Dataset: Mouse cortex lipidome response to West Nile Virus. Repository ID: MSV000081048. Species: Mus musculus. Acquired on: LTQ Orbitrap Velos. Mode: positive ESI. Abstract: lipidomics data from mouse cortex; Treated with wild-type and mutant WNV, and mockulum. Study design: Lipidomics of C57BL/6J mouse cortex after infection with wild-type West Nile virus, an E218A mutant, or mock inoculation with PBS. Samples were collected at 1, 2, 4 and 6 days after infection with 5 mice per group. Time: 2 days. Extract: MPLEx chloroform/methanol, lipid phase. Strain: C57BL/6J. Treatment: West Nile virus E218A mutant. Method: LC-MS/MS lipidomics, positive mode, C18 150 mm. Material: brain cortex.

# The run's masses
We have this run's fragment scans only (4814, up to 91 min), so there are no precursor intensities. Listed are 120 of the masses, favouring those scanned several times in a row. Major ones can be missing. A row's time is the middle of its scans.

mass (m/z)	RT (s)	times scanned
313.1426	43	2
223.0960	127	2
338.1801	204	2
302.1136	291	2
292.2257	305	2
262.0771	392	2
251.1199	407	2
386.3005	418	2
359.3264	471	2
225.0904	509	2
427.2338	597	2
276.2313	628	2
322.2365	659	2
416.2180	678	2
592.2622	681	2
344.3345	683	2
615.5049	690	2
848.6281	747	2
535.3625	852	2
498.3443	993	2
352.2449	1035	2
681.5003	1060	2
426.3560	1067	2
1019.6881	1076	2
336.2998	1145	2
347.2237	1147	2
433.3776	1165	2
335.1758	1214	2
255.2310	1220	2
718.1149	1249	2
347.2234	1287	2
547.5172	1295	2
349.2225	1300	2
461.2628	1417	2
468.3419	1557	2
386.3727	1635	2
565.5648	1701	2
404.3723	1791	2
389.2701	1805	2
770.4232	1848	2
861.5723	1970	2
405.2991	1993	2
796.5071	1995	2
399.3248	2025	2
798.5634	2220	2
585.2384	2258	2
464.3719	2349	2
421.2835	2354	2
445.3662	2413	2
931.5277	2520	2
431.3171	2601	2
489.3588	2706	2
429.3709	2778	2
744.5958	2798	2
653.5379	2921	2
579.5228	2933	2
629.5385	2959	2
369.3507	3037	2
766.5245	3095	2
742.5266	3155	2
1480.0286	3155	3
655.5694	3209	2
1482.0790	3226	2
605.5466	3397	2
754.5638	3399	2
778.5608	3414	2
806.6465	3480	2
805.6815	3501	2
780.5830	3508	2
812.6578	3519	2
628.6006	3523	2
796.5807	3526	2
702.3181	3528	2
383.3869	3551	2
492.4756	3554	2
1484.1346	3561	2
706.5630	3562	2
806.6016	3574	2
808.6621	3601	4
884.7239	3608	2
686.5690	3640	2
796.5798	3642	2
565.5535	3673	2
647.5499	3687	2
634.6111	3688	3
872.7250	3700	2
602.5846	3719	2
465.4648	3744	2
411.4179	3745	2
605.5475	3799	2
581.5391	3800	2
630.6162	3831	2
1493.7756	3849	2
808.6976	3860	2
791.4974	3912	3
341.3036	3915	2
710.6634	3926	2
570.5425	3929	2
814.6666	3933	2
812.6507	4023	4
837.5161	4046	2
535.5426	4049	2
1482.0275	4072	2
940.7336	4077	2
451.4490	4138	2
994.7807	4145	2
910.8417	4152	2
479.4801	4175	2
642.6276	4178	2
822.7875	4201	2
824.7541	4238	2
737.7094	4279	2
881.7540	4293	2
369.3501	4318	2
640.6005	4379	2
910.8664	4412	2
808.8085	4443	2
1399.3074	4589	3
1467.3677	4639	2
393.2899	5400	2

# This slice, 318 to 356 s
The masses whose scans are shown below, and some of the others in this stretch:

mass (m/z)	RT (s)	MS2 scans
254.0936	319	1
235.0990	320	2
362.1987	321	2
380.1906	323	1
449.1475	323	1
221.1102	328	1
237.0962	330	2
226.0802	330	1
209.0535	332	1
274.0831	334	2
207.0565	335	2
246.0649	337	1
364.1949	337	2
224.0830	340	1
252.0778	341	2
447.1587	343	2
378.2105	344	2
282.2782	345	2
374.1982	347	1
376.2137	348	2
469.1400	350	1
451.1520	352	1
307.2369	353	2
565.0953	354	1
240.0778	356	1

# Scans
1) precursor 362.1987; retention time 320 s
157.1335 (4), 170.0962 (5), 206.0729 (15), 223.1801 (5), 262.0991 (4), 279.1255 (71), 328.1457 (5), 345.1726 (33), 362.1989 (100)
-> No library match. Formula candidates: C20H29ClN3O+ 0.29. Precursor loses NH3 to 345.1726. Small ions: 170.0962 C12H12N+, 157.1335 C8H17N2O+.

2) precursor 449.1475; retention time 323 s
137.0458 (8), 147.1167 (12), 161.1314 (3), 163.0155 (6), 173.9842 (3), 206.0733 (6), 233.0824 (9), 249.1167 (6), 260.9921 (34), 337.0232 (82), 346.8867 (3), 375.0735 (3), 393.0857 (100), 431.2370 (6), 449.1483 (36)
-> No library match. Formula candidates: C20H25N4O6S+ 0.33. Precursor loses C4H8 to 393.0857. Small ions: 147.1167 C11H15+.

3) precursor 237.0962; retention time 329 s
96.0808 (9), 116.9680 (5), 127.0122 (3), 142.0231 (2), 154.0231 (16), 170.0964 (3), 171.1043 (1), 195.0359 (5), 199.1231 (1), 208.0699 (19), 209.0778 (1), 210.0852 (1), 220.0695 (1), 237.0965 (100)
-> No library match. No confident formula.

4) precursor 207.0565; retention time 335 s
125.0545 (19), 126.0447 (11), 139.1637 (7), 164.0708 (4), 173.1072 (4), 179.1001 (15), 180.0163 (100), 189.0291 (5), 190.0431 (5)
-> The ion is C12H12ClO+. A better scan would help confirm this. Some main peaks are unassigned, so the spectrum may be mixed.

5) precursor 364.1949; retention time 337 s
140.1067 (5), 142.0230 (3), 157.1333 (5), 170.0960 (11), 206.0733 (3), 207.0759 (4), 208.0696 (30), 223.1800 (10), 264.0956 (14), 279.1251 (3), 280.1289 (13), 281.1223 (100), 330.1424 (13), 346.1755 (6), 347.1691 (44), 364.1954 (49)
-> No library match. No confident formula. Precursor loses NH3 to 347.1691. Small ions: 170.0960 C12H12N+.

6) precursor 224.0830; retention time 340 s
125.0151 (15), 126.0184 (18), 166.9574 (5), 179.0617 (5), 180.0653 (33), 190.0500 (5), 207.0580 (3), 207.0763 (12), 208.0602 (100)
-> Tentative composition C12H15ClNO+. Some main peaks are unassigned, so the spectrum may be mixed.

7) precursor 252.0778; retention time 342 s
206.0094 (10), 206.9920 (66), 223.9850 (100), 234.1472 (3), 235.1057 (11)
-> The ion is C13H15ClNO2+. A better scan would help confirm this. Some main peaks are unassigned, so the spectrum may be mixed.

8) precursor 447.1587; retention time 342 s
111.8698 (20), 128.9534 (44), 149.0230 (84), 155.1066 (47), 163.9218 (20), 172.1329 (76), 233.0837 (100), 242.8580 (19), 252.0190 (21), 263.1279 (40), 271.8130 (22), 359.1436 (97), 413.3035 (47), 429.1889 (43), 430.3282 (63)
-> Likely Norketamine, NC1(c2ccccc2Cl)CCCCC1=O (C12H14ClNO, [2M+H]+). This ion alone may not settle the call.
Annotated peaks:
155.1066: C9H15O2+
172.1329: C9H18NO2+
233.0837: C13H14ClN2+
359.1436: C24H22ClN+•

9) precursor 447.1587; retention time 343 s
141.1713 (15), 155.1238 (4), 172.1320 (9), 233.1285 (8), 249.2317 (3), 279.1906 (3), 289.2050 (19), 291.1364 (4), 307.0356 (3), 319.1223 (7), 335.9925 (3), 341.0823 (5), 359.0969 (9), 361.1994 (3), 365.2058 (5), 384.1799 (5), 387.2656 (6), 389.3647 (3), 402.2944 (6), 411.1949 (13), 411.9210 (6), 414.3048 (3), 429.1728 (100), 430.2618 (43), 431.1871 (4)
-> Tentative composition C24H29Cl2N2O2+. This ion alone may not settle the call. Some main peaks are unassigned, so the spectrum may be mixed.

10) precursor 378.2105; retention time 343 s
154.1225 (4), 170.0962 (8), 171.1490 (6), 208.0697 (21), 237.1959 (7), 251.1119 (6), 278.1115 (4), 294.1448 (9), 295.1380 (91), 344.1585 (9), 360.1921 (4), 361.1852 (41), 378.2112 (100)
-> Tentative composition C21H31ClN3O+. What was isolated is the M+2 isotope of that ion.

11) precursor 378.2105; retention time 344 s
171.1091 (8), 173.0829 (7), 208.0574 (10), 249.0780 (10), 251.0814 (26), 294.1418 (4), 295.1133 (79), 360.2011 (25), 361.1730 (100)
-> Tentative composition C21H31ClN3O+. What was isolated is the M+2 isotope of that ion.

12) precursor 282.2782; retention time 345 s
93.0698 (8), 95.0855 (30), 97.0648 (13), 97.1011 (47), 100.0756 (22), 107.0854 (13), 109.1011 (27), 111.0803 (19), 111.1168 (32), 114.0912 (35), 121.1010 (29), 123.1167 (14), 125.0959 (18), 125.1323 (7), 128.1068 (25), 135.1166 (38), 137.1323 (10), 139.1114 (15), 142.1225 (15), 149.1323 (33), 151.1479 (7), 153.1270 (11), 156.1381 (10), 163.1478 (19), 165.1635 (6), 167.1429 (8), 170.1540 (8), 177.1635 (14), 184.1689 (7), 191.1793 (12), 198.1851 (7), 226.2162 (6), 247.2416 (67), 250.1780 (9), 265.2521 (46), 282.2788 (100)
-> Tentatively the lipid FA 18:1 amide (C18H35NO, [M+H]+).
Annotated peaks:
93.0698: C7H9+
95.0855: C7H11+
97.0648: C6H9O+
97.1011: C7H13+
100.0756: C5H10NO+
107.0854: C8H11+
109.1011: C8H13+
111.0803: C7H11O+
111.1168: C8H15+
114.0912: C6H12NO+
121.1010: C9H13+
123.1167: C9H15+
125.0959: C8H13O+
125.1323: C9H17+
128.1068: C7H14NO+
135.1166: C10H15+
137.1323: C10H17+
139.1114: C9H15O+
142.1225: C8H16NO+
149.1323: C11H17+
151.1479: C11H19+
153.1270: C10H17O+
156.1381: C9H18NO+
165.1635: C12H21+
167.1429: C11H19O+
170.1540: C10H20NO+
184.1689: C11H22NO+ loss of C7H14
198.1851: C12H24NO+ loss of C6H12
226.2162: C14H28NO+ loss of C4H8
247.2416: C18H31+ loss of H2O + NH3
265.2521: C18H33O+ loss of NH3
282.2788: precursor

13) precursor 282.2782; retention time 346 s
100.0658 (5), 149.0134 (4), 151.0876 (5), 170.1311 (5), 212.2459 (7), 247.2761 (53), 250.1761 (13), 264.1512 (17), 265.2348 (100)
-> Tentative composition C18H36NO+. Some main peaks are unassigned, so the spectrum may be mixed.

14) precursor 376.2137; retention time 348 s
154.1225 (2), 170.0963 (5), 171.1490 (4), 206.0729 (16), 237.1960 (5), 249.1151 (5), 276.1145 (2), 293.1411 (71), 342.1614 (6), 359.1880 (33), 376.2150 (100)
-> C21H31ClN3O+; most likely C21H30ClN3O as [M+H]+. No structure assigned.
Annotated peaks:
170.0963: C12H12N+
171.1490: C9H19N2O+
206.0729: C12H13ClN+
237.1960: C14H25N2O+
249.1151: C14H18ClN2+
293.1411: C16H22ClN2O+ loss of C5H9N
359.1880: C21H28ClN2O+ loss of NH3
376.2150: precursor

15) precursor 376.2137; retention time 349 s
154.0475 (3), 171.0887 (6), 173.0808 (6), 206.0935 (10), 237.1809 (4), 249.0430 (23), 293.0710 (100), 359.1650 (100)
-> Tentative composition C21H31ClN3O+. A better scan would help confirm this. Some main peaks are unassigned, so the spectrum may be mixed.

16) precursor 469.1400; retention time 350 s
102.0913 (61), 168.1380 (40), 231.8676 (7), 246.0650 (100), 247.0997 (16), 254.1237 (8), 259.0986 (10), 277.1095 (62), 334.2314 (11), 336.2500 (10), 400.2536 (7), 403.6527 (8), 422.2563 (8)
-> [2M+Na]+ of C12H14ClNO; best candidate, uncertain: Norketamine, NC1(c2ccccc2Cl)CCCCC1=O. This ion alone may not settle the call.
Annotated peaks:
102.0913: C5H12NO+
168.1380: C10H18NO+
246.0650: C12H14ClNNaO+

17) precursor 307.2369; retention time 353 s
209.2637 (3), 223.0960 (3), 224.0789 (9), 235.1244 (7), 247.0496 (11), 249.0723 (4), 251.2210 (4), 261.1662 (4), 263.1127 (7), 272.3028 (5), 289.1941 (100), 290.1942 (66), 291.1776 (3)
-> The ion is C18H31N2O2+. A better scan would help confirm this. Some main peaks are unassigned, so the spectrum may be mixed.

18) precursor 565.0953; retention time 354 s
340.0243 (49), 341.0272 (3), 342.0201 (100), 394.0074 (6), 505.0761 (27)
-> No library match. No confident formula. Precursor loses C2H4O2 to 505.0761.

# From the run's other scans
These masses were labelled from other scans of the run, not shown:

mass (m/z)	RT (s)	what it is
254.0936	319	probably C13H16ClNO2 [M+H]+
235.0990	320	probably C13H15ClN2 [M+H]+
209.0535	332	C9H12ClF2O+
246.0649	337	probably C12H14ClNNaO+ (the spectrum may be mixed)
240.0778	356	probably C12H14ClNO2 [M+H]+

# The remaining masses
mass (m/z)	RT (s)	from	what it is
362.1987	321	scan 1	not assigned
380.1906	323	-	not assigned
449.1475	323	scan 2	not assigned
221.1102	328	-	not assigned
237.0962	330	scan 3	not assigned
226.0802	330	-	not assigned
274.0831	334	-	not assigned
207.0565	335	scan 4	probably C12H12ClO+ (the spectrum may be mixed)
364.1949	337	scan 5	not assigned
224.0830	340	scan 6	tentatively C12H15ClNO+ (the spectrum may be mixed)
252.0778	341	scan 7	probably C13H15ClNO2+ (the spectrum may be mixed)
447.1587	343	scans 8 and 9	likely Norketamine, C12H14ClNO [2M+H]+
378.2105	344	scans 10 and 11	perhaps an isotope peak of C21H31ClN3O+
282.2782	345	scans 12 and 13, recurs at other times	tentatively FA 18:1 amide, C18H35NO [M+H]+, usually a lab contaminant (perhaps background, or a peak's tail)
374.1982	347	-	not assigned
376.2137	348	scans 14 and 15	probably C21H30ClN3O [M+H]+
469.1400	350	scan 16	tentatively Norketamine, C12H14ClNO [2M+Na]+
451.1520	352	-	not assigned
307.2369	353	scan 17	probably C18H31N2O2+ (the spectrum may be mixed)
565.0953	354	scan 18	not assigned